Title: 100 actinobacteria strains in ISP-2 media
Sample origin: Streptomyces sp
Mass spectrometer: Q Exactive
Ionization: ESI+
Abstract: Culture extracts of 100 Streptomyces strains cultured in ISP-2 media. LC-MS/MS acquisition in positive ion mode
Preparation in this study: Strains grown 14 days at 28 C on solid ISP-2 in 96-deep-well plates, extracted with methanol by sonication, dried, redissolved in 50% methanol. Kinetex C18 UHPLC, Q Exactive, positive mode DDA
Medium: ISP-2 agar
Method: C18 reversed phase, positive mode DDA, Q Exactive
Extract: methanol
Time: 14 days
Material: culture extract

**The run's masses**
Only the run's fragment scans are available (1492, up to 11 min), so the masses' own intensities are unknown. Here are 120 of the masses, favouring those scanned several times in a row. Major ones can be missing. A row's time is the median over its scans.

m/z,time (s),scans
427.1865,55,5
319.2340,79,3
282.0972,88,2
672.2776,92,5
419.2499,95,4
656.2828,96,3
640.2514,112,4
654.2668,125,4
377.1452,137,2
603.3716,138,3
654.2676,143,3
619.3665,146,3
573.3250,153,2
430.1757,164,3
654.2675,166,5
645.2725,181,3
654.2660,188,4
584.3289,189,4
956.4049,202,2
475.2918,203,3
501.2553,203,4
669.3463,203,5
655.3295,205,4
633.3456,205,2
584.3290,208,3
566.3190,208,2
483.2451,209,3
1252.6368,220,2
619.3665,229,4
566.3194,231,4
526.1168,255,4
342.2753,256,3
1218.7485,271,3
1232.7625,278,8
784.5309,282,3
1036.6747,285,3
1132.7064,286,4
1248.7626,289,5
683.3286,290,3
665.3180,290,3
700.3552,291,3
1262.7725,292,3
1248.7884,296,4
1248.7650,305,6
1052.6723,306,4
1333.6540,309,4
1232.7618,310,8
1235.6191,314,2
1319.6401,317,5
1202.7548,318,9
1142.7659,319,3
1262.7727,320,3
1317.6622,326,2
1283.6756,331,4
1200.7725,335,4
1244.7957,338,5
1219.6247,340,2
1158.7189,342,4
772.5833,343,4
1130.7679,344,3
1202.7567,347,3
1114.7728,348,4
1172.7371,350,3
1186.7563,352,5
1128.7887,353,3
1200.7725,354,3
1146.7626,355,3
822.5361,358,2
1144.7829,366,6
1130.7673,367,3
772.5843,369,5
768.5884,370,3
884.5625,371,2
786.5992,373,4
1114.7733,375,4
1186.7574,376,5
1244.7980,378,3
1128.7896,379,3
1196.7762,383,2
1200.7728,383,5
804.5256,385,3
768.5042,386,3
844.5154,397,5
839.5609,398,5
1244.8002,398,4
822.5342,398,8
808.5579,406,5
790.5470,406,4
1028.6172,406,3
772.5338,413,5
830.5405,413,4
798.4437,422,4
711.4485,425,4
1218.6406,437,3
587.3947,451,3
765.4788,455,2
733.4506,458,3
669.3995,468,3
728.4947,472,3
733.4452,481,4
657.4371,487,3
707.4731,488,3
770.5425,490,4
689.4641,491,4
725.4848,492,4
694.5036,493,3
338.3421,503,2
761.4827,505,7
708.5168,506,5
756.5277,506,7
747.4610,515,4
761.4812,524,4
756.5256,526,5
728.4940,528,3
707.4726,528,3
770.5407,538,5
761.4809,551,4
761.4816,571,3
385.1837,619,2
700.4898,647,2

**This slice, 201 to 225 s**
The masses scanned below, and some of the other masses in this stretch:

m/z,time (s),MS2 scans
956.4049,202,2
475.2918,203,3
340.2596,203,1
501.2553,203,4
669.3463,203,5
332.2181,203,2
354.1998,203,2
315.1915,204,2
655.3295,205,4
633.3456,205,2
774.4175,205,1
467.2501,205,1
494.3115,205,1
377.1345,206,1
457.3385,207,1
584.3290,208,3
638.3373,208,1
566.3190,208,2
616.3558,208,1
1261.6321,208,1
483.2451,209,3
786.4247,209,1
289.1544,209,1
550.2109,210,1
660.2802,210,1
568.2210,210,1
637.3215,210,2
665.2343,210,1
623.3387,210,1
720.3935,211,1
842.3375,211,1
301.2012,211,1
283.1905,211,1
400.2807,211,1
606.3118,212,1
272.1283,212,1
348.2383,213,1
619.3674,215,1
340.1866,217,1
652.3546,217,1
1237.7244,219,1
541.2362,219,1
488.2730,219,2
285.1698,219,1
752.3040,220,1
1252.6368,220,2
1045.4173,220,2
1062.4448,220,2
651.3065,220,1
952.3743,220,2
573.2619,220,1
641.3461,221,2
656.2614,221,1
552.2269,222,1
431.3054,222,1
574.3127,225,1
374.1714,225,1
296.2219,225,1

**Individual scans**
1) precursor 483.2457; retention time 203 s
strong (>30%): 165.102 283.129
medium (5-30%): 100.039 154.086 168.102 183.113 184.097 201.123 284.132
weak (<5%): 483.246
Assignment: Best ion formula, uncertain: C22H35N4O8+. Estimated probability 0.57.
Peak formulas, by exact mass: 100.039 = C4H6NO2+ | 154.086 = C8H12NO2+ | 165.102 = C9H13N2O+ | 168.102 = C9H14NO2+ | 183.113 = C9H15N2O2+ | 184.097 = C9H14NO3+ | 201.123 = C9H17N2O3+ | 283.129 = C13H19N2O5+ | 483.246 = C22H35N4O8+ (precursor)

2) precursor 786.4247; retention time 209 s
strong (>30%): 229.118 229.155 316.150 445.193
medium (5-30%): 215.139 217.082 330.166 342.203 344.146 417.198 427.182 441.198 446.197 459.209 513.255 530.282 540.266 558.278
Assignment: Best ion formula, uncertain: C35H60N7O13+. This ion alone may not settle the call. Estimated probability 0.57.
Peak formulas, by exact mass: 215.139 = C10H19N2O3+ | 217.082 = C8H13N2O5+ | 229.118 = C10H17N2O4+ | 229.155 = C11H21N2O3+ | 316.150 = C13H22N3O6+ | 330.166 = C14H24N3O6+ | 342.203 = C16H28N3O5+ | 459.209 = C19H31N4O9+ | 558.278 = C24H40N5O10+

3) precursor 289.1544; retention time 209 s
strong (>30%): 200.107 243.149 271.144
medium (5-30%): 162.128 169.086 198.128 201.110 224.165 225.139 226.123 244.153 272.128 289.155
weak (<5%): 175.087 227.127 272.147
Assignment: Likely formula C16H20N2O3 ([M+H]+, ion C16H21N2O3+). Estimated probability 0.95.
Chance of each structure for C16H20N2O3 [M+H]+: CC(C)=CCc1cc(O)c2c(CC(N)C(=O)O)c[nH]c2c1: 6% | C=CC(C)(C)C1(CC(N)C(=O)O)C(=O)Nc2ccccc21 (in silico): 5% | other: 89%
Peak formulas, by exact mass: 162.128 = C11H16N+ | 169.086 = C9H13O3+ | 175.087 = C10H11N2O+ | 198.128 = C14H16N+ (loss of C2H5NO3) | 200.107 = C13H14NO+ (loss of C3H7NO2) | 225.139 = C15H17N2+ (loss of CH2O2 + H2O) | 226.123 = C15H16NO+ (loss of CH5NO2) | 243.149 = C15H19N2O+ (loss of CH2O2) | 271.144 = C16H19N2O2+ (loss of H2O) | 272.128 = C16H18NO3+ (loss of NH3) | 289.155 = C16H21N2O3+ (precursor)

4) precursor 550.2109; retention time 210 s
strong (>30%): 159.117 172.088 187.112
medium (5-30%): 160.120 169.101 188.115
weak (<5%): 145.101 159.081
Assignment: By mass alone: 169.101 C13H13+, 159.117 C12H15+. Ranked ion formulas (unconfirmed): C27H36NO9S+, score 0.24. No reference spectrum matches.

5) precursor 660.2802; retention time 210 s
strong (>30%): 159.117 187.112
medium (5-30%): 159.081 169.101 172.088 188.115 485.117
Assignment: By mass alone: 169.101 C13H13+, 159.117 C12H15+. No formula scored well. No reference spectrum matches.

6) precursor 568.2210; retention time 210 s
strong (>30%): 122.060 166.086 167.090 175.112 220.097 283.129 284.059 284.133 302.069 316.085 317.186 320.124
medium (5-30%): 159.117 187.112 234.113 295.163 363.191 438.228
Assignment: By mass alone: 166.086 C9H12NO2+, 159.117 C12H15+, 122.060 C7H8NO+. No formula scored well. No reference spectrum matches.

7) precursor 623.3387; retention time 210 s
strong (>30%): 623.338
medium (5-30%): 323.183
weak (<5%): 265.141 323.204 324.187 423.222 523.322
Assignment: Likely formula C27H48N6O9 ([M+Na]+, ion C27H48N6NaO9+). Estimated probability 0.85. Class: Macrolactams. This scan alone may not settle the call.
Peak formulas, by exact mass: 323.204 = C11H27N6O5+ | 423.222 = C18H32N4NaO6+ | 523.322 = C23H44N6NaO6+ | 623.338 = C27H48N6NaO9+ (precursor)

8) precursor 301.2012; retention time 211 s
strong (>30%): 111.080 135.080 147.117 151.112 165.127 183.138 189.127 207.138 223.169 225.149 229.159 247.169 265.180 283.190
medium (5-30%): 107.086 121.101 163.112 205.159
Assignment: The ion is C16H29O5+. Estimated probability 0.90.
Peak formulas, by exact mass: 107.086 = C8H11+ | 111.080 = C7H11O+ | 121.101 = C9H13+ | 135.080 = C9H11O+ | 147.117 = C11H15+ | 151.112 = C10H15O+ | 163.112 = C11H15O+ | 165.127 = C11H17O+ | 183.138 = C11H19O2+ | 189.127 = C13H17O+ | 205.159 = C14H21O+ | 207.138 = C13H19O2+ | 223.169 = C14H23O2+ (loss of C2H6O3) | 225.149 = C13H21O3+ (loss of C3H8O2) | 229.159 = C16H21O+ | 247.169 = C16H23O2+ (loss of 3 H2O) | 265.180 = C16H25O3+ (loss of 2 H2O) | 283.190 = C16H27O4+ (loss of H2O)

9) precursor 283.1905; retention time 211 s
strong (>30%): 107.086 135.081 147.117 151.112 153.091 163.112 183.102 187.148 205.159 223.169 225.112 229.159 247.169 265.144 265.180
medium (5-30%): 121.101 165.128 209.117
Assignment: The ion is C16H27O4+. Estimated probability 0.99.
Peak formulas, by exact mass: 107.086 = C8H11+ | 121.101 = C9H13+ | 135.081 = C9H11O+ | 147.117 = C11H15+ | 151.112 = C10H15O+ | 153.091 = C9H13O2+ | 163.112 = C11H15O+ | 165.128 = C11H17O+ | 183.102 = C10H15O3+ | 187.148 = C14H19+ | 205.159 = C14H21O+ (loss of C2H6O3) | 209.117 = C12H17O3+ (loss of C4H10O) | 223.169 = C14H23O2+ (loss of C2H4O2) | 225.112 = C12H17O4+ (loss of C4H10) | 229.159 = C16H21O+ (loss of 3 H2O) | 247.169 = C16H23O2+ (loss of 2 H2O) | 265.180 = C16H25O3+ (loss of H2O)

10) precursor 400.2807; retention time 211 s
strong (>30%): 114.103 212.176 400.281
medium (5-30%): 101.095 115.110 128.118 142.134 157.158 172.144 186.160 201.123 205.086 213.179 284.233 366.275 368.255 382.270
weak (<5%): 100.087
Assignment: Best formula C20H37N3O5 as [M+H]+; not identified further.
Peak formulas, by exact mass: 100.087 = C4H10N3+ | 114.103 = C5H12N3+ | 128.118 = C6H14N3+ | 142.134 = C7H16N3+ | 172.144 = C8H18N3O+ | 186.160 = C9H20N3O+ | 201.123 = C9H17N2O3+ | 205.086 = C12H13O3+ | 212.176 = C11H22N3O+ | 284.233 = C15H30N3O2+ | 368.255 = C19H34N3O4+ (loss of CH4O) | 382.270 = C20H36N3O4+ (loss of H2O) | 400.281 = C20H38N3O5+ (precursor)

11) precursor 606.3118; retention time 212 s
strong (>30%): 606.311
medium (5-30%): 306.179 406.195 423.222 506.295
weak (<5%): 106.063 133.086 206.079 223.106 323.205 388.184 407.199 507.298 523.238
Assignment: Best ion formula, uncertain: C27H45N5NaO9+. This ion alone may not settle the call. Estimated probability 0.62.
Peak formulas, by exact mass: 106.063 = C5H9NNa+ | 133.086 = C6H13O3+ | 206.079 = C9H13NNaO3+ | 223.106 = C9H16N2NaO3+ | 306.179 = C14H25N3NaO3+ | 323.205 = C14H28N4NaO3+ | 388.184 = C18H27N3NaO5+ | 406.195 = C18H29N3NaO6+ | 423.222 = C18H32N4NaO6+ | 506.295 = C23H41N5NaO6+ | 523.238 = C22H36N4NaO9+ (loss of C5H9N) | 606.311 = C27H45N5NaO9+ (precursor)

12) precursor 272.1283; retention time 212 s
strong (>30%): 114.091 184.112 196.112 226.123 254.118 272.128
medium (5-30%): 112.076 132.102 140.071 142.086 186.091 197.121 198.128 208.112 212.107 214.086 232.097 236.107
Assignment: Appears at about the same time as scan 3, and the two masses fit one molecule, C16H20N2O3, as [M+H]+ there and [M+H-NH3]+ here. The ion is then C16H18NO3+.
Peak formulas, by exact mass: 112.076 = C6H10NO+ | 114.091 = C6H12NO+ | 140.071 = C7H10NO2+ | 142.086 = C7H12NO2+ | 184.112 = C13H14N+ (loss of C3H4O3) | 186.091 = C12H12NO+ (loss of C4H6O2) | 196.112 = C14H14N+ (loss of C2H4O3) | 197.121 = C14H15N+• | 198.128 = C14H16N+ (loss of C2H2O3) | 208.112 = C15H14N+ (loss of CH2O2 + H2O) | 212.107 = C14H14NO+ (loss of C2H4O2) | 214.086 = C13H12NO2+ (loss of C3H6O) | 226.123 = C15H16NO+ (loss of CH2O2) | 232.097 = C13H14NO3+ (loss of C3H4) | 236.107 = C16H14NO+ (loss of 2 H2O) | 254.118 = C16H16NO2+ (loss of H2O) | 272.128 = C16H18NO3+ (precursor)

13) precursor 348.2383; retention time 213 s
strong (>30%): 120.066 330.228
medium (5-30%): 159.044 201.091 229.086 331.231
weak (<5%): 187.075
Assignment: Likely formula C17H33NO6 ([M+H]+, ion C17H34NO6+). Estimated probability 0.88. Class: Carboxylic acids and derivatives.
Peak formulas, by exact mass: 120.066 = C4H10NO3+ | 159.044 = C10H7O2+ | 187.075 = C12H11O2+ | 330.228 = C17H32NO5+ (loss of H2O)

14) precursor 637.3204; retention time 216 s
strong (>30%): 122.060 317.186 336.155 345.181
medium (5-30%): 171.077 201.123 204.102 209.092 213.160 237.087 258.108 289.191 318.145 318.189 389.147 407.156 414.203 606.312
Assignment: By mass alone: 171.077 C7H11N2O3+, 122.060 C7H8NO+. No formula scored well. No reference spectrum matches.

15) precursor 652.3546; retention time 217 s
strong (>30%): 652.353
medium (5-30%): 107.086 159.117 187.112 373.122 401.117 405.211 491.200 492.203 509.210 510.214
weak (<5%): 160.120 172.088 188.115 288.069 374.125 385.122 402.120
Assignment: By mass alone: 159.117 C12H15+, 107.086 C8H11+. No formula scored well. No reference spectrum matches.

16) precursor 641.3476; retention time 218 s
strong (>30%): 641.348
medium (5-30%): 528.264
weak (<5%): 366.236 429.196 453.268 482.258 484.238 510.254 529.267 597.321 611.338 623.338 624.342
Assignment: Best ion formula, uncertain: C27H50N6NaO10+. Estimated probability 0.51.
Peak formulas, by exact mass: 366.236 = C17H33N3NaO4+ | 429.196 = C16H30N4NaO8+ | 482.258 = C20H37N5NaO7+ | 484.238 = C19H35N5NaO8+ | 510.254 = C21H37N5NaO8+ | 528.264 = C21H39N5NaO9+ | 597.321 = C25H46N6NaO9+ (loss of C2H4O) | 611.338 = C26H48N6NaO9+ (loss of CH2O) | 623.338 = C27H48N6NaO9+ (loss of H2O) | 641.348 = C27H50N6NaO10+ (precursor)

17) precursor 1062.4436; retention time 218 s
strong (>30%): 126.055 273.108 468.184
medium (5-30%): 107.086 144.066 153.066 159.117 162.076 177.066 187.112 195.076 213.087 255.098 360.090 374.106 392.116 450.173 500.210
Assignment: By mass alone: 162.076 C6H12NO4+, 159.117 C12H15+, 153.066 C7H9N2O2+, 144.066 C6H10NO3+, 126.055 C6H8NO2+, 107.086 C8H11+. No formula scored well. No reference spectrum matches.

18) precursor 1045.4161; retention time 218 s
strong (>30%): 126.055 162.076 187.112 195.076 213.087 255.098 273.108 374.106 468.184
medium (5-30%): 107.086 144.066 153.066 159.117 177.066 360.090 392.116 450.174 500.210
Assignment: By mass alone: 162.076 C6H12NO4+, 159.117 C12H15+, 153.066 C7H9N2O2+, 144.066 C6H10NO3+, 126.055 C6H8NO2+, 107.086 C8H11+. No formula scored well. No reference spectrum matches.

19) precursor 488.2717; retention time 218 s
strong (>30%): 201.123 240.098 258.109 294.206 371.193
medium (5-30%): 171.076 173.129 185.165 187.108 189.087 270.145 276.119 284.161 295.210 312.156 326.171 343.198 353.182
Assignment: Ranked ion formulas (unconfirmed): C21H38N5O8+, score 0.71. If right, neutral C21H37N5O8, [M+H]+. If C21H38N5O8+: assigned ions: 371.193 C16H27N4O6+, 353.182 C16H25N4O5+, 343.198 C15H27N4O5+, 326.171 C15H24N3O5+, 312.156 C14H22N3O5+, 294.206 C17H28NO3+, 284.161 C13H22N3O4+, 276.119 C10H18N3O6+, 270.145 C12H20N3O4+, 258.109 C10H16N3O5+, 240.098 C10H14N3O4+, 201.123 C9H17N2O3+, 189.087 C7H13N2O4+, 187.108 C8H15N2O3+, 185.165 C10H21N2O+, 173.129 C8H17N2O2+, 171.076 C7H11N2O3+. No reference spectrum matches.

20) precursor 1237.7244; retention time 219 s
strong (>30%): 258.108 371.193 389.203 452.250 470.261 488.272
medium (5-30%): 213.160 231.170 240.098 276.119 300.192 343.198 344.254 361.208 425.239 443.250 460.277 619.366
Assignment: Likely formula C27H50N6O10 ([2M+H]+, ion C54H101N12O20+). This ion alone may not settle the call. Estimated probability 0.85.
Peak formulas, by exact mass: 213.160 = C11H21N2O2+ | 231.170 = C11H23N2O3+ | 240.098 = C10H14N3O4+ | 258.108 = C10H16N3O5+ | 276.119 = C10H18N3O6+ | 300.192 = C14H26N3O4+ | 343.198 = C15H27N4O5+ | 344.254 = C17H34N3O4+ | 361.208 = C15H29N4O6+ | 371.193 = C16H27N4O6+

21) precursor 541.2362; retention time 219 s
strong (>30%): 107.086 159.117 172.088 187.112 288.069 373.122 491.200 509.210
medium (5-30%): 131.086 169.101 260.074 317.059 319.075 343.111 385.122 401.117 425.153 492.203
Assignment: Likely formula C29H36N2O6S ([M+H]+, ion C29H37N2O6S+). Estimated probability 0.74.
Peak formulas, by exact mass: 107.086 = C8H11+ | 131.086 = C10H11+ | 159.117 = C12H15+ | 169.101 = C13H13+ | 172.088 = C12H12O+• | 187.112 = C13H15O+ | 260.074 = C14H14NO2S+ | 288.069 = C15H14NO3S+ | 317.059 = C15H13N2O4S+ | 319.075 = C15H15N2O4S+ | 343.111 = C18H19N2O3S+ | 373.122 = C19H21N2O4S+ | 385.122 = C20H21N2O4S+ | 401.117 = C20H21N2O5S+ | 425.153 = C23H25N2O4S+ | 491.200 = C28H31N2O4S+ | 509.210 = C28H33N2O5S+ (loss of CH4O)

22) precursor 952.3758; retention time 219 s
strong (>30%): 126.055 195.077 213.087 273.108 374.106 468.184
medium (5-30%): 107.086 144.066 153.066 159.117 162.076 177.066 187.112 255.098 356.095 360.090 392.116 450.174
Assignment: By mass alone: 162.076 C6H12NO4+, 159.117 C12H15+, 153.066 C7H9N2O2+, 144.066 C6H10NO3+, 126.055 C6H8NO2+, 107.086 C8H11+. No formula scored well. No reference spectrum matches.

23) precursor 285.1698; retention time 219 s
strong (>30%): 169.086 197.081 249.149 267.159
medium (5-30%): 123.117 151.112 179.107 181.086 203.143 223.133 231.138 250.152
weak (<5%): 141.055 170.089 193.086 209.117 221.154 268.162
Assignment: The ion is C15H25O5+. Estimated probability 1.00.
Peak formulas, by exact mass: 123.117 = C9H15+ | 141.055 = C7H9O3+ | 151.112 = C10H15O+ | 169.086 = C9H13O3+ | 179.107 = C11H15O2+ | 181.086 = C10H13O3+ | 197.081 = C10H13O4+ (loss of C5H12O) | 203.143 = C14H19O+ | 209.117 = C12H17O3+ (loss of C3H8O2) | 221.154 = C14H21O2+ (loss of CH2O2 + H2O) | 223.133 = C13H19O3+ (loss of C2H6O2) | 231.138 = C15H19O2+ (loss of 3 H2O) | 249.149 = C15H21O3+ (loss of 2 H2O) | 267.159 = C15H23O4+ (loss of H2O)

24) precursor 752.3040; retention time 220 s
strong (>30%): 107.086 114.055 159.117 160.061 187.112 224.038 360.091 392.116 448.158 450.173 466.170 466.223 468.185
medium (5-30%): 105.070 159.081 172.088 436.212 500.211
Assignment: Ranked ion formulas (unconfirmed): C39H50N3O8S2+, score 0.59. If right, neutral C39H49N3O8S2, [M+H]+. If C39H50N3O8S2+: fragments: 224.038 C10H10NO3S+, 187.112 C13H15O+, 160.061 C6H10NO4+, 159.117 C12H15+, 159.081 C11H11O+, 114.055 C5H8NO2+, 107.086 C8H11+, 105.070 C8H9+. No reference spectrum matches.

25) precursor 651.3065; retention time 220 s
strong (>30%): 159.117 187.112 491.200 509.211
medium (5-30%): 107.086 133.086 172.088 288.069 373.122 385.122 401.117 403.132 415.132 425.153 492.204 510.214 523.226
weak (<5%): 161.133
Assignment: By mass alone: 159.117 C12H15+, 133.086 C6H13O3+, 107.086 C8H11+. Ranked ion formulas (unconfirmed): C39H43N2O7+, score 0.32. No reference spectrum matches.

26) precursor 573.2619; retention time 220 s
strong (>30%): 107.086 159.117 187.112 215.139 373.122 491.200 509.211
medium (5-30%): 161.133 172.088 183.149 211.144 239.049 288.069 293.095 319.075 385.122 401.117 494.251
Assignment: By mass alone: 161.133 C12H17+, 159.117 C12H15+, 107.086 C8H11+. No formula scored well. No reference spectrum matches.

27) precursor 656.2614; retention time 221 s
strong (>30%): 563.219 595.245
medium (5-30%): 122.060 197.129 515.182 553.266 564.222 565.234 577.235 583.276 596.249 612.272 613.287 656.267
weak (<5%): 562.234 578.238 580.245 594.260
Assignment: Precursor loses CO2 to 612.272. By mass alone: 122.060 C7H8NO+. No formula scored well. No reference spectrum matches.

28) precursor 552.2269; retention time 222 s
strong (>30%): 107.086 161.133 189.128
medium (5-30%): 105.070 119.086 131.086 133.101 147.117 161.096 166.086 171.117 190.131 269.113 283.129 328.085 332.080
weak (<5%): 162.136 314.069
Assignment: By mass alone: 171.117 C13H15+, 166.086 C9H12NO2+, 161.133 C12H17+, 147.117 C11H15+, 133.101 C10H13+, 131.086 C10H11+, 119.086 C9H11+, 107.086 C8H11+, 105.070 C8H9+. No formula scored well. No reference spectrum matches.

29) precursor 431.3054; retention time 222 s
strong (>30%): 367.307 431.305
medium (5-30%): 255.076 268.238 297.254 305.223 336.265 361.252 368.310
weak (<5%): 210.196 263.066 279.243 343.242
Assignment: Ranked ion formulas (unconfirmed): C21H43N4O3S+, score 0.10. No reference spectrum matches.

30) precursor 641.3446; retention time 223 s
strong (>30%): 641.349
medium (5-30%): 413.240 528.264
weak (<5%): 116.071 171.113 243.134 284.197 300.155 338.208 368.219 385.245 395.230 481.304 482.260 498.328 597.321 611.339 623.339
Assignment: By mass alone: 171.113 C8H15N2O2+, 116.071 C5H10NO2+. No formula scored well. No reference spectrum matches.

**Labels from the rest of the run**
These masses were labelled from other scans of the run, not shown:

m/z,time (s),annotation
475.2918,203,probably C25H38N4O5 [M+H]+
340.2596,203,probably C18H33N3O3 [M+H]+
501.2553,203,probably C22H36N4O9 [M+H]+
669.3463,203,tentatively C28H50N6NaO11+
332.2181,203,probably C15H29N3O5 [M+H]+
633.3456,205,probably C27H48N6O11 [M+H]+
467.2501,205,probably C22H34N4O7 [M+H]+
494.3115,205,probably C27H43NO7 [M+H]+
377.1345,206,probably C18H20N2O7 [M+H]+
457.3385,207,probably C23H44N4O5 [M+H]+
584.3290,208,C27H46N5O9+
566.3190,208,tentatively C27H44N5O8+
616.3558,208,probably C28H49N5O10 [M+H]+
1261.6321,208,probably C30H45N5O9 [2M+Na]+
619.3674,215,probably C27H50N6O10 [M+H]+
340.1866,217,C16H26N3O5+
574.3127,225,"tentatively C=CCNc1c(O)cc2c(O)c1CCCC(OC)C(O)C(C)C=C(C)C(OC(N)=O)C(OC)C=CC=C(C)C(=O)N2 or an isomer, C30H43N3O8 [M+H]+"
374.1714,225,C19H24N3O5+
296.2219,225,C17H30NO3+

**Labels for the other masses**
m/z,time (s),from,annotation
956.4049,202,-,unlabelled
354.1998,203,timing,probably [M+Na]+ of the molecule that gives 332.2181 (C15H29N3O5)
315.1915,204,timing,probably [M+H-NH3]+ of the molecule that gives 332.2181 (C15H29N3O5)
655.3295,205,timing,probably [M+Na]+ of the molecule that gives 633.3456 (C27H48N6O11)
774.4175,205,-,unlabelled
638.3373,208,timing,probably [M+Na]+ of the molecule that gives 616.3558 (C28H49N5O10)
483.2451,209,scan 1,tentatively C22H35N4O8+
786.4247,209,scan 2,tentatively C35H60N7O13+
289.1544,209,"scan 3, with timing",probably [M+NH4]+ of the molecule that gives 272.1283 (C16H17NO3)
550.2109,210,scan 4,unlabelled
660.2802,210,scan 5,unlabelled
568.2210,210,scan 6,unlabelled
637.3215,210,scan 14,unlabelled
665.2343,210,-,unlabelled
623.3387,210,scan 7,probably C27H48N6O9 [M+Na]+
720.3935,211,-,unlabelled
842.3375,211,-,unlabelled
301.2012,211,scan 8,C16H29O5+
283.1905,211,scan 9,C16H27O4+
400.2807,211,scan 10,probably C20H37N3O5 [M+H]+
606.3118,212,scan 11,tentatively C27H45N5NaO9+
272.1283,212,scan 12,probably C16H17NO3 [M+H]+
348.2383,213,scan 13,probably C17H33NO6 [M+H]+
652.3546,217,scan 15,unlabelled
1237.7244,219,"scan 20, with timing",probably [2M+H]+ of the molecule that gives 619.3674 (C27H50N6O10)
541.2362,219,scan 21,probably C29H36N2O6S [M+H]+
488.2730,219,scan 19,unlabelled
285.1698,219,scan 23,C15H25O5+
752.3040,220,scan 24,unlabelled
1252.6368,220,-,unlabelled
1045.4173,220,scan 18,unlabelled
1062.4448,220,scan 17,unlabelled
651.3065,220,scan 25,unlabelled
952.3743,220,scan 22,unlabelled
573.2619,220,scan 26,unlabelled
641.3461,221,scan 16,tentatively C27H50N6NaO10+
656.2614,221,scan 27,unlabelled
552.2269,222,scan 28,unlabelled
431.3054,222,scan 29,unlabelled

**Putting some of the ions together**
- At 203 s, 3 masses probably come from one molecule, C15H29N3O5: 332.2181 [M+H]+, 354.1998 [M+Na]+ and 315.1915 [M+H-NH3]+.
- At 205 s, 2 masses probably come from one molecule, C27H48N6O11: 633.3456 [M+H]+ and 655.3295 [M+Na]+.
- At 208 s, 2 masses probably come from one molecule, C28H49N5O10: 616.3558 [M+H]+ and 638.3373 [M+Na]+.
- At 212 s, 2 masses probably come from one molecule, C16H17NO3: 272.1283 [M+H]+ and 289.1544 [M+NH4]+.
- At 215 s, 2 masses probably come from one molecule, C27H50N6O10: 619.3674 [M+H]+ and 1237.7244 [2M+H]+.